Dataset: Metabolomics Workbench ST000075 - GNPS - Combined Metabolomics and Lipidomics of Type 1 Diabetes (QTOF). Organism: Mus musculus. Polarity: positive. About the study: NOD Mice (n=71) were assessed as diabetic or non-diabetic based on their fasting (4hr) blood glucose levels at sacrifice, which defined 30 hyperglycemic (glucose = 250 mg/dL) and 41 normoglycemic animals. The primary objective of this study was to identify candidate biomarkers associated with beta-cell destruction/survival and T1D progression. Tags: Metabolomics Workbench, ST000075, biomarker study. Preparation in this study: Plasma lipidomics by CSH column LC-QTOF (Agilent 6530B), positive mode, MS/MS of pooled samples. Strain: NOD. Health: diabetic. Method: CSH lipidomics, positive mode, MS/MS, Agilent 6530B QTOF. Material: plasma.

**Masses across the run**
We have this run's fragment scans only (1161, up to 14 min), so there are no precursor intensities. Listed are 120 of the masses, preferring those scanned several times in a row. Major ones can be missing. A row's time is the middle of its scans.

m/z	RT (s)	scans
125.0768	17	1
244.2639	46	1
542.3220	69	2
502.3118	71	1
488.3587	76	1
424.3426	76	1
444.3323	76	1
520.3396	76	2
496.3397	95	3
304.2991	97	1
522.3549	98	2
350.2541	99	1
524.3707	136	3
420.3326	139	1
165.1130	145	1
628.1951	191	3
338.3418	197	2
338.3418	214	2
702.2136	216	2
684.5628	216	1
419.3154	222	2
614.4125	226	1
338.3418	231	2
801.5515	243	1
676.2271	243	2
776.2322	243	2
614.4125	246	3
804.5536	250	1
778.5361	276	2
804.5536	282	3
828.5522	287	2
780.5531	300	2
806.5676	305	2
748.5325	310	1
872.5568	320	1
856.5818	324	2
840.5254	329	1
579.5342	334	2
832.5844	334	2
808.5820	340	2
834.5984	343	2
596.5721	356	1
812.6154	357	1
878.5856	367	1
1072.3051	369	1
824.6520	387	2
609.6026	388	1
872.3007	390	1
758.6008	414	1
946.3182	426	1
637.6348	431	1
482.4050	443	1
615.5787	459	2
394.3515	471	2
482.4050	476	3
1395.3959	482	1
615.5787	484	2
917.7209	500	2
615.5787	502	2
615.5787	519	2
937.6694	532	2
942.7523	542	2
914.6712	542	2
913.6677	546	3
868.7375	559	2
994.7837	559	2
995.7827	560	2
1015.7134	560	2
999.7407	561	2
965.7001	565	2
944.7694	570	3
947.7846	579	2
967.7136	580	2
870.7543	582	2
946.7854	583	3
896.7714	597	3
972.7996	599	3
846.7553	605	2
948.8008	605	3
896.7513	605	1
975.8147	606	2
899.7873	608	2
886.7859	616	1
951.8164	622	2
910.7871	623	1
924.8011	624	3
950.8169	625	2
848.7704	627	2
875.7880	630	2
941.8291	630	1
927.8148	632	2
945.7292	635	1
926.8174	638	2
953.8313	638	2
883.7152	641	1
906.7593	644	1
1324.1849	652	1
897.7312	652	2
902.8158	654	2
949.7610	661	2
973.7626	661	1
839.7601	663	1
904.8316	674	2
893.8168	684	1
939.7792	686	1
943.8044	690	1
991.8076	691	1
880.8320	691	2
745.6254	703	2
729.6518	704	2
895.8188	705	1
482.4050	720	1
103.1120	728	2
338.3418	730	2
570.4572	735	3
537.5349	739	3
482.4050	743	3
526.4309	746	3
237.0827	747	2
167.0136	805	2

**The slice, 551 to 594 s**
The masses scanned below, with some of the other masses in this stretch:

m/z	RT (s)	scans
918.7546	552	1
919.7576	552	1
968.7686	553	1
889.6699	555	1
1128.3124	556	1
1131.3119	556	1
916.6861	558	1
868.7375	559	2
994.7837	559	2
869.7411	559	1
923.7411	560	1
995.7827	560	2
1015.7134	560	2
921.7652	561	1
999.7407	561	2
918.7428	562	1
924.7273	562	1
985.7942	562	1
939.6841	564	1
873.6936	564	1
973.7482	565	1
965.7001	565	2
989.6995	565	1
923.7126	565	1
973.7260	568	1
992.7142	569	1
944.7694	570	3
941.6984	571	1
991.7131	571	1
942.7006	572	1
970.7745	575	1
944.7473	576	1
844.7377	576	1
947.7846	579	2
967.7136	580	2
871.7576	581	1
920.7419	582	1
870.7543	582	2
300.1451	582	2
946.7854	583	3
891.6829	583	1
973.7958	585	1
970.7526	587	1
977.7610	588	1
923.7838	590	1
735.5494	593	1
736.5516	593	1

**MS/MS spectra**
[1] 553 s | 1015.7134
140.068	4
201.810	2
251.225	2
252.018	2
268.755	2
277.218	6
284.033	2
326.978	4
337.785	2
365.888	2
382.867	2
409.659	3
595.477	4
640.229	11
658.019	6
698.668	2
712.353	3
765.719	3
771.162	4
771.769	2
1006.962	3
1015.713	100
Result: Ion formula probably C65H100KO6+. Another ion of the same compound would help confirm this.

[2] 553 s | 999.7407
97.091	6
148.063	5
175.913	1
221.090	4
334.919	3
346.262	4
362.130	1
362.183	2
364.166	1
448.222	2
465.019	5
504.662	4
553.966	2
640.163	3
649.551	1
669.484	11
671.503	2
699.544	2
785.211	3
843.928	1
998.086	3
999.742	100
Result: Ion formula probably C65H100NaO6+.

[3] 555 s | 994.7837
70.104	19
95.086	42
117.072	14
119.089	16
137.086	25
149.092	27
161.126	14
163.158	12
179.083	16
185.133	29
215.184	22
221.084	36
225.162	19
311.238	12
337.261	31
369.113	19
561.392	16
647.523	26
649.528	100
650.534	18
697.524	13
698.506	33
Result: Ion formula probably C65H104NO6+. (p = 0.88). Likely class: Glycerolipids.
Annotated peaks:
697.524 C43H71NO6+•
649.528 C39H71NO6+•
647.523 C40H71O6+
561.392 C37H53O4+
369.113 C24H17O4+
337.261 C20H35NO3+•
311.238 C22H31O+
221.084 C15H11NO+•
185.133 C14H17+
95.086 C7H11+

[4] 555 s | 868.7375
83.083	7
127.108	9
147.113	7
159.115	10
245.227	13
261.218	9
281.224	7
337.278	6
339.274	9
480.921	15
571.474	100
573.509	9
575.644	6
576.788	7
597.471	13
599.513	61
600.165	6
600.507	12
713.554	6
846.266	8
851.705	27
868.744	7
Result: Composition C55H98NO6+; not identified further. (p = 0.99). Likely class: Glycerolipids.
Annotated peaks:
868.744 C55H98NO6+ (precursor)
573.509 C34H69O6+
571.474 C37H63O4+
245.227 C18H29+

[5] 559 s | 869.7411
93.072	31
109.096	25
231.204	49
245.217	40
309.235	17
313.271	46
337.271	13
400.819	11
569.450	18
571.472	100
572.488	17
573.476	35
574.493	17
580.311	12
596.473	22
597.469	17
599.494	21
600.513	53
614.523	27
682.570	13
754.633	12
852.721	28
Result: Composition C55H98NO6+; not identified further. The selected precursor is its M+1 isotope peak.

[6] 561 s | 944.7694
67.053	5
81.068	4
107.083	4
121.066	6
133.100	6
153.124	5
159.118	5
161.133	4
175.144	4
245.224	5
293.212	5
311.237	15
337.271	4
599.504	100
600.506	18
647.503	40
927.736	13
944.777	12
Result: triacylglycerol; TG 58:10; C61H98O6; [M+NH4]+.
Annotated peaks:
944.777 C61H102NO6+ (precursor)
647.503 C43H67O4+
599.504 C39H67O4+
311.237 C22H31O+
293.212 C18H29O3+
161.133 C12H17+
159.118 C12H15+
67.053 C5H7+

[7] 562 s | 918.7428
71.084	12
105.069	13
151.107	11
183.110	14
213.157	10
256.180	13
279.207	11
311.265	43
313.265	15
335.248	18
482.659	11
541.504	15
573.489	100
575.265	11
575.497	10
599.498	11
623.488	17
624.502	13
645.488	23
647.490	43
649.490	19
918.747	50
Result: By mass alone: 151.107 C5H15N2O3+, 105.069 C8H9+.

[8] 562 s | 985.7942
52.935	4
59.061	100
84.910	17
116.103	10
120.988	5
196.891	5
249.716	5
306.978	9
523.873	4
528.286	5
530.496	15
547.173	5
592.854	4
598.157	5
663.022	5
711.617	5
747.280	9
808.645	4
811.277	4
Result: Ion formula probably C63H105N2O6+. Another ion of the same compound would help confirm this. (p = 0.80).
Annotated peaks:
808.645 C51H86NO6+
711.617 C49H79N2O+
59.061 C2H7N2+

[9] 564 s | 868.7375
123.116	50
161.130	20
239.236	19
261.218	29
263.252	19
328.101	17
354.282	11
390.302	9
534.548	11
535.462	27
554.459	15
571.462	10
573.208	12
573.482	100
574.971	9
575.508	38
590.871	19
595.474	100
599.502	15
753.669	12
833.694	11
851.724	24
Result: Composition C55H98NO6+; not identified further.

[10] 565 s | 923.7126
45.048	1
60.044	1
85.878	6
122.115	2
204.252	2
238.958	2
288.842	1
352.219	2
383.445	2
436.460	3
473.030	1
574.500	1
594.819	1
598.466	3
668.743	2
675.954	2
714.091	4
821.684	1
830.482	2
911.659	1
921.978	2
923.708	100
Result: Ion formula probably C59H96NaO6+. This scan alone may not settle the call.

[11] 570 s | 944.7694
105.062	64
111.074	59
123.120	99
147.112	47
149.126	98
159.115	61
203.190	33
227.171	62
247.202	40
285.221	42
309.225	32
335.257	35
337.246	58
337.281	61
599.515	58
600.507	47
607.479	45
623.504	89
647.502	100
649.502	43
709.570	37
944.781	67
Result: Composition C61H102NO6+; not identified further.

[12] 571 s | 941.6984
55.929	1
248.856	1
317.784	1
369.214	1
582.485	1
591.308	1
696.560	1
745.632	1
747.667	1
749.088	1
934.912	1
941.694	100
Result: Composition C59H98KO6+; not identified further. Another ion of the same compound would help confirm this.

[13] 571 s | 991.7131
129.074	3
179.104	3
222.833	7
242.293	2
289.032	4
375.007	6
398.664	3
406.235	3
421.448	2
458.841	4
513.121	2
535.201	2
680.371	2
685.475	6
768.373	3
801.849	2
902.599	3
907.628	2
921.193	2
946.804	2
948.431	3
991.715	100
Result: Ion formula probably C63H100KO6+. Another ion of the same compound would help confirm this.

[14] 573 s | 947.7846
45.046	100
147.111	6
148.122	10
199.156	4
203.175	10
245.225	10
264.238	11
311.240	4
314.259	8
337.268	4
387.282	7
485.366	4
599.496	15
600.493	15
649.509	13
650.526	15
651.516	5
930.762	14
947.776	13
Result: Ion formula probably C61H104NO6+. The selected precursor is its M+1 isotope peak.

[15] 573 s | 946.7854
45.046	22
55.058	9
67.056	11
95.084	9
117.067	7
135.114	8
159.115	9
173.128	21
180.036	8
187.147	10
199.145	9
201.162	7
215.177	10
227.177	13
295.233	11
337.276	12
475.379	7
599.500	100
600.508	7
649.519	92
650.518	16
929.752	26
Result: [M+NH4]+ of TG 58:9, C61H100O6 (rule-based lipid annotation).
Annotated peaks:
649.519 C43H69O4+
599.500 C39H67O4+
475.379 C30H51O4+
337.276 C24H35N+•
187.147 C14H19+

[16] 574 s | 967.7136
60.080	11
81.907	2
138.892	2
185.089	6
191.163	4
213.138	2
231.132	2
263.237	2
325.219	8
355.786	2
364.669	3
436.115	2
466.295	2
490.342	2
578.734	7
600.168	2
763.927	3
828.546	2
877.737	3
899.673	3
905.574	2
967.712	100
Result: Elutes with scan 15, and together they fit one molecule, C61H100O6, as [M+NH4]+ there and [M+K]+ here. The ion is then C61H100KO6+.

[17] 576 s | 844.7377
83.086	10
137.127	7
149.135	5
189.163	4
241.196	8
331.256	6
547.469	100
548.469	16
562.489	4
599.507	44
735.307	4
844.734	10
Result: Lipid: TG 50:4 (C53H94O6, [M+NH4]+). Sum composition; the individual chains are not resolved.
Annotated peaks:
844.734 C53H98NO6+ (precursor)
548.469 C34H62NO4+
241.196 C18H25+
189.163 C14H21+
83.086 C6H11+

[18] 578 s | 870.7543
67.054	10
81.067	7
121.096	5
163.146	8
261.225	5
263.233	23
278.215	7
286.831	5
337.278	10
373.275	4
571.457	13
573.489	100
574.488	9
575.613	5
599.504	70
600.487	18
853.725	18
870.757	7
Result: [M+NH4]+ of TG 52:5, C55H96O6 (rule-based lipid annotation).
Annotated peaks:
870.757 C55H100NO6+ (precursor)
853.725 C55H97O6+
599.504 C39H67O4+
575.613 C40H79O+
573.489 C37H65O4+
571.457 C36H61NO4+•
373.275 C24H37O3+
67.054 C5H7+

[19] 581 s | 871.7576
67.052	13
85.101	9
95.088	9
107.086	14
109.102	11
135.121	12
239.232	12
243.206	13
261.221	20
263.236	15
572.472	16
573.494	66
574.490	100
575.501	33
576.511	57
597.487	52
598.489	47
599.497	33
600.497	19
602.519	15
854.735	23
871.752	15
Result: Composition C55H100NO6+; not identified further. (p = 0.97) Likely class: Glycerolipids. The selected precursor is its M+1 isotope peak.

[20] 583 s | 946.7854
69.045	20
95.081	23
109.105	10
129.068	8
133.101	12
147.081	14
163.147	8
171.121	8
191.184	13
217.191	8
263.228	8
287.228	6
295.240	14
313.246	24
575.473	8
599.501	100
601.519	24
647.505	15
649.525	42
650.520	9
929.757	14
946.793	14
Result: Composition C61H104NO6+; not identified further. (p = 0.99). Likely class: Glycerolipids.
Annotated peaks:
946.793 C61H104NO6+ (precursor)
929.757 C61H101O6+
649.525 C39H71NO6+•
647.505 C43H67O4+
601.519 C39H69O4+
599.501 C39H67O4+
147.081 C10H11O+
133.101 C10H13+

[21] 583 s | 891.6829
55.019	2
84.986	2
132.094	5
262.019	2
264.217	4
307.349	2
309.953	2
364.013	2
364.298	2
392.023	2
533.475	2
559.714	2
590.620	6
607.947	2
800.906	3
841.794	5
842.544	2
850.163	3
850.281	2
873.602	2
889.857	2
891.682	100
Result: Appears at about the same time as scan 18, and together they fit one molecule, C55H96O6, as [M+NH4]+ there and [M+K]+ here. So this ion is probably C55H96KO6+.

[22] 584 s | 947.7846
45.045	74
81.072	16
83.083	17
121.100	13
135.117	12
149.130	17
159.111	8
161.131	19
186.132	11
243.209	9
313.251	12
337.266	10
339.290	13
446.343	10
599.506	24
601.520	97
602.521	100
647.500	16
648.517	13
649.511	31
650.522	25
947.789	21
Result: Ion formula probably C61H104NO6+. The selected precursor is its M+1 isotope peak.

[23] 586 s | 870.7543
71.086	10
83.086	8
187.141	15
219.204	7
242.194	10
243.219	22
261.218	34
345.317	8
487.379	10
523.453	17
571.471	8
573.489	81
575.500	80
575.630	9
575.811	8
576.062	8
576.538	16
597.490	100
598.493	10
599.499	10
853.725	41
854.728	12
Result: Composition C55H100NO6+; not identified further. (p = 1.00). Likely class: Glycerolipids.
Annotated peaks:
853.725 C55H97O6+
597.490 C39H65O4+
575.500 C37H67O4+
573.489 C37H65O4+
571.471 C37H63O4+
523.453 C36H59O2+
487.379 C31H51O4+
83.086 C6H11+
71.086 C5H11+

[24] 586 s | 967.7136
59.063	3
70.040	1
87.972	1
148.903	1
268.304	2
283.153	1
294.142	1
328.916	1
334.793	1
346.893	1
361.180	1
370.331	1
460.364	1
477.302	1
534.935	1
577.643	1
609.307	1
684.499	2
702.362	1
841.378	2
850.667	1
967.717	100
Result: This mass peaks at the same time as that of scan 15, and together they fit one molecule, C61H100O6, as [M+NH4]+ there and [M+K]+ here. So this ion is probably C61H100KO6+.

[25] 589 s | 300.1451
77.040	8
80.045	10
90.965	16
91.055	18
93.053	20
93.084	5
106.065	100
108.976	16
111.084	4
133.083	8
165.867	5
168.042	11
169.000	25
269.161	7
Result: Candidate ion formulas, none certain: C14H22NO6+ 0.17. By mass alone: 106.065 C7H8N+, 91.055 C7H7+.

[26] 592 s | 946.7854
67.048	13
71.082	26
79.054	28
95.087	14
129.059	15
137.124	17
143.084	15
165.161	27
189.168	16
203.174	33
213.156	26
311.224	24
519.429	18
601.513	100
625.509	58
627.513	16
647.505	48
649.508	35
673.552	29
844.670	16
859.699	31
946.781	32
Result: Composition C61H104NO6+; not identified further.

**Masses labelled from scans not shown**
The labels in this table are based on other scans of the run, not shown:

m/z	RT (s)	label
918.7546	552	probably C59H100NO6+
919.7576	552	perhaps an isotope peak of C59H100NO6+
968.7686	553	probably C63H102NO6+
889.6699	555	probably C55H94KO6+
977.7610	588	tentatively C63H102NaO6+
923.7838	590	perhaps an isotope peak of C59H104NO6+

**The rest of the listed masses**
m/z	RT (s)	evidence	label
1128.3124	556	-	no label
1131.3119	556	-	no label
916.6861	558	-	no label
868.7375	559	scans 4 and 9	C55H98NO6+
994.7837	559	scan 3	tentatively C65H104NO6+
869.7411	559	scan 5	perhaps an isotope peak of C55H98NO6+
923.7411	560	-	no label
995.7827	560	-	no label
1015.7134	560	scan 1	tentatively C65H100KO6+
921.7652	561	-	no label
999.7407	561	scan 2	tentatively C65H100NaO6+
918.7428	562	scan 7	no label
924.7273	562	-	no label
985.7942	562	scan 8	tentatively C63H105N2O6+
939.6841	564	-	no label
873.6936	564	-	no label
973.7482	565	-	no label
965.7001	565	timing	probably [M+K]+ of the molecule that gives 944.7694 (TG 58:10)
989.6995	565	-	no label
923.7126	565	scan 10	tentatively C59H96NaO6+
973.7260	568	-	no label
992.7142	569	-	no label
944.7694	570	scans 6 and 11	TG 58:10, C61H98O6 [M+NH4]+
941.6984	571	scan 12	probably C59H98KO6+
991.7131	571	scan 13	tentatively C63H100KO6+
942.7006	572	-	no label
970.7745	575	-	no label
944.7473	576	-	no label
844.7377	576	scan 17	TG 50:4, C53H94O6 [M+NH4]+
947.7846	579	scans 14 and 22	perhaps an isotope peak of C61H104NO6+
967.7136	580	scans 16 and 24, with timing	probably [M+K]+ of the molecule that gives 946.7854 (TG 58:9)
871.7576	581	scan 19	perhaps an isotope peak of C55H100NO6+
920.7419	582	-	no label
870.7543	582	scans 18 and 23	TG 52:5, C55H96O6 [M+NH4]+
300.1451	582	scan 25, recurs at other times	no label (perhaps background, or a peak's tail)
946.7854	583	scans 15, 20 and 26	TG 58:9, C61H100O6 [M+NH4]+
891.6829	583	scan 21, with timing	probably [M+K]+ of the molecule that gives 870.7543 (TG 52:5)
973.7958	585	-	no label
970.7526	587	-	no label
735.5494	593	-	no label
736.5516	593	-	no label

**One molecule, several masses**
- At 570 s, 2 masses probably come from one molecule, TG 58:10 (C61H98O6): 944.7694 [M+NH4]+ and 965.7001 [M+K]+.
- At 582 s, 2 masses probably come from one molecule, TG 52:5 (C55H96O6): 870.7543 [M+NH4]+ and 891.6829 [M+K]+.
- At 583 s, 2 masses probably come from one molecule, TG 58:9 (C61H100O6): 946.7854 [M+NH4]+ and 967.7136 [M+K]+.